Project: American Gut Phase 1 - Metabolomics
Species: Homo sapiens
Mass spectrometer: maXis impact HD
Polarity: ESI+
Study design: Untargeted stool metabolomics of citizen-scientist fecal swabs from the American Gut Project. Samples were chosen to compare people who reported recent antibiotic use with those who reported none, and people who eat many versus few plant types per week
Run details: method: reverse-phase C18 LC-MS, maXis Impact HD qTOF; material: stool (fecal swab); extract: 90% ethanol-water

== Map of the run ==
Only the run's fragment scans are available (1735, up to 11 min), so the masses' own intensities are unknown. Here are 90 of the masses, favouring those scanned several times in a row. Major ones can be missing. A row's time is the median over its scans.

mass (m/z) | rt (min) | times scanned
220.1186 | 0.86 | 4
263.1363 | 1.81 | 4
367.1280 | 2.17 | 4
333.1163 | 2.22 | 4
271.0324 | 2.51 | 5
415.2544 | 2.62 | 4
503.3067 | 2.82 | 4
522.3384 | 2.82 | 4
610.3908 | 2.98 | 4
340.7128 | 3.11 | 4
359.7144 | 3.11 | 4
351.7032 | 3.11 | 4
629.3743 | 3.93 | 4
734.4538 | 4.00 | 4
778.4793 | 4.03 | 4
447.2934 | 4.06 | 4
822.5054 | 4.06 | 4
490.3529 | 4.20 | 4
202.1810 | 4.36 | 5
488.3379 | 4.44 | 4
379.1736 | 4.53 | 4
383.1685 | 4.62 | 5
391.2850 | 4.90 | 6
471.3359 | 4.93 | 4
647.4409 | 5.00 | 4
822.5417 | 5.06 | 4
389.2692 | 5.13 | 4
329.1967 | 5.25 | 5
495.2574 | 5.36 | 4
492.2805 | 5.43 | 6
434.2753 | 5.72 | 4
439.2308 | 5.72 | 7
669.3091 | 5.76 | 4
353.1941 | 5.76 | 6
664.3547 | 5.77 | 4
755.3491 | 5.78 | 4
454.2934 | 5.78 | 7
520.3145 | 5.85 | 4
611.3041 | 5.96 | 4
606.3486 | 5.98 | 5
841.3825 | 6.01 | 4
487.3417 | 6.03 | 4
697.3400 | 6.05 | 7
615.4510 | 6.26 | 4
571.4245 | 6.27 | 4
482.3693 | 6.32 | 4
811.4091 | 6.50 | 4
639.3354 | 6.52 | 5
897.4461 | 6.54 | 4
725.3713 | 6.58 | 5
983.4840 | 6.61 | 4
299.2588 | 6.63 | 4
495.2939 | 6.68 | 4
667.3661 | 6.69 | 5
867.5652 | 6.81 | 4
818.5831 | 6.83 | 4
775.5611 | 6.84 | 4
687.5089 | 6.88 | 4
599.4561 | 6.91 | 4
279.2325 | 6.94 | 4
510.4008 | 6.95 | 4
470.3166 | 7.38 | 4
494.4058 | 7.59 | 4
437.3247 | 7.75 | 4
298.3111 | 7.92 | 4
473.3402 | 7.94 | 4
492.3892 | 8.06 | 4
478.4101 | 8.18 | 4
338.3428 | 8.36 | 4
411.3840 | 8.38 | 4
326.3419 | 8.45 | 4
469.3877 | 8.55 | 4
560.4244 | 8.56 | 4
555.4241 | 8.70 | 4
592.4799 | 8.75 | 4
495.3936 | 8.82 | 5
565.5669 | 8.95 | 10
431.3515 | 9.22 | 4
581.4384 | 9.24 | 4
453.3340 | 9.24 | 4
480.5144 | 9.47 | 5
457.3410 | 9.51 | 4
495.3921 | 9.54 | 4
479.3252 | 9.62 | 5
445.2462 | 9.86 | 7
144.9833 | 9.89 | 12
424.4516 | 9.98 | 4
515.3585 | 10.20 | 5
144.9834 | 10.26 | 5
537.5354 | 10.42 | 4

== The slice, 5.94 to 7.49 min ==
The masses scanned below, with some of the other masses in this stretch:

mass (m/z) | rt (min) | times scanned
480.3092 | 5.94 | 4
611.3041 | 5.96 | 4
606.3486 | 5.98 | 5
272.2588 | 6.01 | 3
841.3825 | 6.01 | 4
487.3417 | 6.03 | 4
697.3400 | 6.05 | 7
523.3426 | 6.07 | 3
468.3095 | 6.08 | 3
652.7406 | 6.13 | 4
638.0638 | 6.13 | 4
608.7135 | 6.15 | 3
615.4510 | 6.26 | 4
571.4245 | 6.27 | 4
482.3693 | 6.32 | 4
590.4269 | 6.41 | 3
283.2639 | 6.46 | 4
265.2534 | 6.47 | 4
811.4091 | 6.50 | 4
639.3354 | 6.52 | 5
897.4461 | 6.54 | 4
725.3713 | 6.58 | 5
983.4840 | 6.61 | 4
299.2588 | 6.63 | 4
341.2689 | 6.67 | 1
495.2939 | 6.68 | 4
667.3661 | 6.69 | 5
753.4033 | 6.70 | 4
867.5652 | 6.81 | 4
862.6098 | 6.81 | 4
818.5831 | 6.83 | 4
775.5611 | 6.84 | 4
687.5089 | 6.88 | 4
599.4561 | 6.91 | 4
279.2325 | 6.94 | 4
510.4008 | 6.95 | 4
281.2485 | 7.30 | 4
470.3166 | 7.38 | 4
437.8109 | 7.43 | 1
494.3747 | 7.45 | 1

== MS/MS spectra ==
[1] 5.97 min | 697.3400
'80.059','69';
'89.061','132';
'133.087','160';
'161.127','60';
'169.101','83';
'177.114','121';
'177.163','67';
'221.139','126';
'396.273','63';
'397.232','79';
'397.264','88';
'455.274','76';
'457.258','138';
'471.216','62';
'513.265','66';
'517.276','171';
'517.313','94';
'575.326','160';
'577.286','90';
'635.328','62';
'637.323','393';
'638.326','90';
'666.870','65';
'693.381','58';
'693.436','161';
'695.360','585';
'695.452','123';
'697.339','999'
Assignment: Tentative composition C33H54NaO14+. A better scan would help confirm this. Estimated probability 0.74.
Annotated peaks:
  m/z 169.101 C13H13+
  m/z 177.163 C13H21+
  m/z 221.139 C10H21O5+
  m/z 397.232 C23H34NaO4+
  m/z 455.274 C26H40NaO5+
  m/z 457.258 C25H38NaO6+
  m/z 517.276 C27H42NaO8+
  m/z 575.326 C25H51O14+
  m/z 577.286 C27H45O13+
  m/z 635.328 C30H51O14+
  m/z 637.323 C33H49O12+
  m/z 697.339 precursor

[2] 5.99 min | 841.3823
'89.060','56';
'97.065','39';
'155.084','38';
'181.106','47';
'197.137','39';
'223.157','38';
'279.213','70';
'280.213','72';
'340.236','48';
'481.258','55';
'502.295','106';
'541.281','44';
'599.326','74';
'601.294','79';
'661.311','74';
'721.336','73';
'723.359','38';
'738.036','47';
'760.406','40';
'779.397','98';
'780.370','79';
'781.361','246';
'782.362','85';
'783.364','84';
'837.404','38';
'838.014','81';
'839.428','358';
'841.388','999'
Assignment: Losses from the precursor: C2H4O2 to 781.361. By mass alone: 89.060 C4H9O2+. Possible markers: 89.060 (polyethylene glycol unit).

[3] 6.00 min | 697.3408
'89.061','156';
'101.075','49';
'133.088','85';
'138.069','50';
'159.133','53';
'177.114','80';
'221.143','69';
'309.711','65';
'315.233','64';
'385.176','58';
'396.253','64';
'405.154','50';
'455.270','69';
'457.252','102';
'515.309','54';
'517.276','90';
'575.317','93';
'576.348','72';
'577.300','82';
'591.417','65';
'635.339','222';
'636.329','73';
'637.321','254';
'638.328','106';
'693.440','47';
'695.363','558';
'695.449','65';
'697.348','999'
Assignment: Losses from the precursor: C2H4O2 to 637.321, C6H12O6 to 517.276.

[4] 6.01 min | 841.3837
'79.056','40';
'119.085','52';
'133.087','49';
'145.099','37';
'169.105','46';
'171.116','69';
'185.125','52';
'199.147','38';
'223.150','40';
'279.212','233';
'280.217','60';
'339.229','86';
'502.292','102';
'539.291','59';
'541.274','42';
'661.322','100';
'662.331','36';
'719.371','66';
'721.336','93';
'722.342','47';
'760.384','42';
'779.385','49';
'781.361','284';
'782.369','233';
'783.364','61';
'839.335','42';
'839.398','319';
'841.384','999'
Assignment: Tentative composition C39H62NaO18+. Another ion of the same compound would help confirm this. Estimated probability 0.74.
Annotated peaks:
  m/z 119.085 C9H11+
  m/z 171.116 C13H15+
  m/z 199.147 C15H19+
  m/z 279.212 C21H27+
  m/z 502.292 C29H42O7+•
  m/z 541.274 C29H42NaO8+
  m/z 719.371 C31H59O18+
  m/z 721.336 C35H54NaO14+
  m/z 779.385 C38H60NaO15+
  m/z 781.361 C37H58NaO16+
  m/z 841.384 precursor

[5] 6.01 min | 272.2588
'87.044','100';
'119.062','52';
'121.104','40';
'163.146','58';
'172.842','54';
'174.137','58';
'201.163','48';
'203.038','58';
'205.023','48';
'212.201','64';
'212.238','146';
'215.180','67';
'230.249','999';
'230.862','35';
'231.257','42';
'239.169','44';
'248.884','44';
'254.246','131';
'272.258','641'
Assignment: Composition C16H34NO2+; not identified further. A better scan would help confirm this.

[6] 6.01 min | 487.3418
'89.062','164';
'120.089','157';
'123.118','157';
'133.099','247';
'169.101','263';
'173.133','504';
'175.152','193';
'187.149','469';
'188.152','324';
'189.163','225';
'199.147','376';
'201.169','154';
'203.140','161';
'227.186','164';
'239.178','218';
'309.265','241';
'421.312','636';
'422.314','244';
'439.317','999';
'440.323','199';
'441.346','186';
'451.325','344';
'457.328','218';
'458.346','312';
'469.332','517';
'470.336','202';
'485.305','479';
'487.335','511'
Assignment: Losses from the precursor: H2O to 469.332. By mass alone: 169.101 C13H13+.

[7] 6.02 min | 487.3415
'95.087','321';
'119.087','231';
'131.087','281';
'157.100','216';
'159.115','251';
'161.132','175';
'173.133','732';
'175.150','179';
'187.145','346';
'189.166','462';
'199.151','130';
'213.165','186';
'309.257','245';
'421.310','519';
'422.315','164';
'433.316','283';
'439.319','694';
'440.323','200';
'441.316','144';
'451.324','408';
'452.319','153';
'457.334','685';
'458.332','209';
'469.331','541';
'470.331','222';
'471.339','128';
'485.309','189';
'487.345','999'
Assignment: Losses from the precursor: H2O to 469.331. By mass alone: 161.132 C12H17+, 157.100 C12H13+.

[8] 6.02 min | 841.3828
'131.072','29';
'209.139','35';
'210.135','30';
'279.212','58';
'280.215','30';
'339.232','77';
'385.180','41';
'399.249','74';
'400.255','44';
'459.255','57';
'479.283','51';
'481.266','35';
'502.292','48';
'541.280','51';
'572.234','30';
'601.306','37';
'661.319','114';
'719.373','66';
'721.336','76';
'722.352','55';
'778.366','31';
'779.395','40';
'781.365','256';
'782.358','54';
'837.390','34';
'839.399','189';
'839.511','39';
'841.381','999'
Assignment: Tentative composition C39H62NaO18+. Another ion of the same compound would help confirm this. Estimated probability 0.75.
Annotated peaks:
  m/z 209.139 C9H21O5+
  m/z 339.232 C23H31O2+
  m/z 385.180 C26H25O3+
  m/z 399.249 C23H36NaO4+
  m/z 481.266 C22H41O11+
  m/z 502.292 C29H42O7+•
  m/z 541.280 C22H46NaO13+
  m/z 661.319 C33H50NaO12+
  m/z 721.336 C35H54NaO14+
  m/z 722.352 C37H54O14+•
  m/z 781.365 C39H57O16+
  m/z 841.381 precursor

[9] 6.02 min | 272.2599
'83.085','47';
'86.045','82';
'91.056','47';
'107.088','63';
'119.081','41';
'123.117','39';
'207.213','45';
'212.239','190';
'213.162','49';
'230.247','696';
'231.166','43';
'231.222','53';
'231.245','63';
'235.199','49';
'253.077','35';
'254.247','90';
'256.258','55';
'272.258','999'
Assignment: C16H34NO2+; most likely C16H33NO2 as [M+H]+. No structure assigned. A better scan would help confirm this. Estimated probability 0.88.
Possible structures for C16H33NO2 [M+H]+ (probability):
  CC(=O)NCCCCCCCCCCCCCCO (in silico), p=6%
  CCCCCCCCCCCCC(CO)NC(C)=O (in silico), p=4%
  not listed, p=90%
Annotated peaks:
  m/z 83.085 C6H11+
  m/z 123.117 C9H15+
  m/z 230.247 C14H32NO+
  m/z 254.247 C16H32NO+
  m/z 272.258 precursor

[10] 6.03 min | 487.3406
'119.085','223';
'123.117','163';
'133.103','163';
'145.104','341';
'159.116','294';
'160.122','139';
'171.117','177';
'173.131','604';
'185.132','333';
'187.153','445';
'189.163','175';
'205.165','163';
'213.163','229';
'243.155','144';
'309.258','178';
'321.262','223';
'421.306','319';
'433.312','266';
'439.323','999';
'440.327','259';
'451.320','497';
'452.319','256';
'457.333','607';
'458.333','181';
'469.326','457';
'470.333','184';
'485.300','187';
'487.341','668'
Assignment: Composition C30H47O5+; not identified further.

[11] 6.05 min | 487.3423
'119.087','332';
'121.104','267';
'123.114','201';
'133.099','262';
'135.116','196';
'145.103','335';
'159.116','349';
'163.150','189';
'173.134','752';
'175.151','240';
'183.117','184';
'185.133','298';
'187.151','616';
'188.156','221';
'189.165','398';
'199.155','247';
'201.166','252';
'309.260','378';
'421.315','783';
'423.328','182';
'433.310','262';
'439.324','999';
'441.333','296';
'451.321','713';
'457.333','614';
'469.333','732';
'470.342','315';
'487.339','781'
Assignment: Composition C30H47O5+; not identified further.

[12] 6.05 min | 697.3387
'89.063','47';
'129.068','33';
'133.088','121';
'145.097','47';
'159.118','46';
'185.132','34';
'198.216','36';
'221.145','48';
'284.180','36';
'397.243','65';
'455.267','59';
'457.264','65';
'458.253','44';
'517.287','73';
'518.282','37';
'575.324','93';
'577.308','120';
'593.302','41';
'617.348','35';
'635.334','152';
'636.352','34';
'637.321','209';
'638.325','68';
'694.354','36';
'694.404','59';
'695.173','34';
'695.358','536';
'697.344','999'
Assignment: Tentative composition C33H54NaO14+. A better scan would help confirm this.

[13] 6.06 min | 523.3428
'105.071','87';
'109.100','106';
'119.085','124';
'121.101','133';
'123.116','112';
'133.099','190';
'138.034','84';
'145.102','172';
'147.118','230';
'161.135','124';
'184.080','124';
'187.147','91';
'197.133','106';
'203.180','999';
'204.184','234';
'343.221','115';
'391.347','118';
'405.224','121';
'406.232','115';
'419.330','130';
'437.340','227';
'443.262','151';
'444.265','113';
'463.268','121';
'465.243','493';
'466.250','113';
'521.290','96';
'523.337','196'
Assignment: Losses from the precursor: C3H2O3 to 437.340. By mass alone: 121.101 C9H13+, 119.085 C9H11+, 109.100 C8H13+.

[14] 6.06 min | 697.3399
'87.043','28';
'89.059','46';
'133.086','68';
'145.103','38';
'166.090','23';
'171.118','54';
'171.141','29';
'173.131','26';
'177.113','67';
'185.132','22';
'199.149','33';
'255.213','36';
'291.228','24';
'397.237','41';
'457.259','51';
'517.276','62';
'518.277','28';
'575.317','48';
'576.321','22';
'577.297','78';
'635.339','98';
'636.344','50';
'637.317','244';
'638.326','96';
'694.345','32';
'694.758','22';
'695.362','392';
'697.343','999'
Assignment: Tentative composition C33H54NaO14+. A better scan would help confirm this. Estimated probability 0.76.
Annotated peaks:
  m/z 87.043 C4H7O2+
  m/z 89.059 C4H9O2+
  m/z 173.131 C13H17+
  m/z 185.132 C14H17+
  m/z 291.228 C17H32NaO2+
  m/z 397.237 C23H34NaO4+
  m/z 517.276 C27H42NaO8+
  m/z 635.339 C32H52NaO11+
  m/z 636.344 C32H53NaO11+•
  m/z 637.317 C31H50NaO12+
  m/z 697.343 precursor

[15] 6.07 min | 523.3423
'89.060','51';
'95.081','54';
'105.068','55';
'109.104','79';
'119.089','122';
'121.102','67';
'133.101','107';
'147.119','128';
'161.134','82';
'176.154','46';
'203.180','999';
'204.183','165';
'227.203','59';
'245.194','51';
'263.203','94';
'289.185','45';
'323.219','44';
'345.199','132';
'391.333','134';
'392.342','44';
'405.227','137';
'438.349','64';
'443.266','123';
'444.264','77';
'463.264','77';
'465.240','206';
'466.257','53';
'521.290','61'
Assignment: By mass alone: 89.060 C4H9O2+.

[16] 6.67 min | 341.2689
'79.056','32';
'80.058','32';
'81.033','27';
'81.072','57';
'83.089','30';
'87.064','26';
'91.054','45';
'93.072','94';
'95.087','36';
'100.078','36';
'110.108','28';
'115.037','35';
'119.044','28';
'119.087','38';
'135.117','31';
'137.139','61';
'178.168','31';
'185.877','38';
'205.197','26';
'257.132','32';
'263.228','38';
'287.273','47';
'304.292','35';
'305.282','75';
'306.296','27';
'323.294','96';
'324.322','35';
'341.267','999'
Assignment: Tentative composition C20H37O4+. A better scan would help confirm this.

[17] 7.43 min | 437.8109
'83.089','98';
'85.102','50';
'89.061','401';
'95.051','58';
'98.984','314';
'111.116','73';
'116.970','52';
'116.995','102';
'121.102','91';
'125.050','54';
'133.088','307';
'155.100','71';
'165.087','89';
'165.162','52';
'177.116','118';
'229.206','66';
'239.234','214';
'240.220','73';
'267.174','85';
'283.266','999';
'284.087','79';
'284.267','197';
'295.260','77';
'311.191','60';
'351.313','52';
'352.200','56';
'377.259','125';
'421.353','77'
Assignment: By mass alone: 121.102 C9H13+, 111.116 C8H15+.

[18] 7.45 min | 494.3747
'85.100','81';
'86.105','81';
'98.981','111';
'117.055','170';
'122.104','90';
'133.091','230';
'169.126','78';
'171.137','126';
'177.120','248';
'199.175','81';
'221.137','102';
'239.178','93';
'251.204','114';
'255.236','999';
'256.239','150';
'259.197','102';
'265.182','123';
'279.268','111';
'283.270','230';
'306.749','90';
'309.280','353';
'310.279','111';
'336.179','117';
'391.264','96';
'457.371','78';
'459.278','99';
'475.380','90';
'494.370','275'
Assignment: By mass alone: 117.055 C5H9O3+, 85.100 C6H13+.

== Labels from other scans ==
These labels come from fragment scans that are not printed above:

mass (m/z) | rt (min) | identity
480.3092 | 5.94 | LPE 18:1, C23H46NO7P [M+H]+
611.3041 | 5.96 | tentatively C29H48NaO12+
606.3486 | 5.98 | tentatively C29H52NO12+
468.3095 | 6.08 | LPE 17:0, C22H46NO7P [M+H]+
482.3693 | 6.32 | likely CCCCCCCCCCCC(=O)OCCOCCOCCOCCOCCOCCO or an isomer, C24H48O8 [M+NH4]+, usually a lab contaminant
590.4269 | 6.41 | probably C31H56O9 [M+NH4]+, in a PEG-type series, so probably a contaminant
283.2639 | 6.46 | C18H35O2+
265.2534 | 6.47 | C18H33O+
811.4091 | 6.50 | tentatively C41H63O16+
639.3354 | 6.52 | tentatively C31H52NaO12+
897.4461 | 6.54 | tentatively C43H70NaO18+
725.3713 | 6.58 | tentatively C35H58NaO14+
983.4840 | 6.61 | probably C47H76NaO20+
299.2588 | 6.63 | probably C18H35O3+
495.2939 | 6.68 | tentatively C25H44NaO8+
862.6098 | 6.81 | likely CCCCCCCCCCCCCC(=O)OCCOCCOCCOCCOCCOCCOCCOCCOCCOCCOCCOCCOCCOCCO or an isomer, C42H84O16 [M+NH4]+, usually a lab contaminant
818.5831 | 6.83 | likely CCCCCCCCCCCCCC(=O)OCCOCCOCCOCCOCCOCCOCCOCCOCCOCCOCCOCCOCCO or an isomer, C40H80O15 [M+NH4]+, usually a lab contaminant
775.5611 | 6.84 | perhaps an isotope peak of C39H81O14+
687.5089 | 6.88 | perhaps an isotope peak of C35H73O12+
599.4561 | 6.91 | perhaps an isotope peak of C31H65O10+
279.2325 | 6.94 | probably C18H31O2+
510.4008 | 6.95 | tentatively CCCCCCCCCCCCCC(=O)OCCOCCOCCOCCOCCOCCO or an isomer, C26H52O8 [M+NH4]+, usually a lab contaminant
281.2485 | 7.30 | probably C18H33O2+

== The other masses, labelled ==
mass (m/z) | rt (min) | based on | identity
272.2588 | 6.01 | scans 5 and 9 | probably C16H33NO2 [M+H]+
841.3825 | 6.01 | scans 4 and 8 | tentatively C39H62NaO18+
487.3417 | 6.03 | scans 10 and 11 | probably C30H47O5+
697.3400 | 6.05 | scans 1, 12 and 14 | tentatively C33H54NaO14+
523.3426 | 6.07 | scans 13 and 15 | unlabelled
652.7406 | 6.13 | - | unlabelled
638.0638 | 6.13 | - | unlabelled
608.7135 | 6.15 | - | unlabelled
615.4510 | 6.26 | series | probably a PEG-type polymer or detergent, one of a series 44.026 Da apart in neutral mass
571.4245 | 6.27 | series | probably a PEG-type polymer or detergent, one of a series 44.026 Da apart in neutral mass
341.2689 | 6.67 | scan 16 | tentatively C20H37O4+
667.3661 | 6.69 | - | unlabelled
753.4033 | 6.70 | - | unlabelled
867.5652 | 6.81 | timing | probably [M+Na]+ of the molecule that gives 862.6098 (C42H84O16), usually a lab contaminant
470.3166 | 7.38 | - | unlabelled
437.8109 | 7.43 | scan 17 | unlabelled
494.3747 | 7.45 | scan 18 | unlabelled

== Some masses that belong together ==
- At 6.81 min, 2 masses probably come from one molecule, likely CCCCCCCCCCCCCC(=O)OCCOCCOCCOCCOCCOCCOCCOCCOCCOCCOCCOCCOCCOCCO or an isomer (C42H84O16), usually a lab contaminant: 862.6098 [M+NH4]+ and 867.5652 [M+Na]+.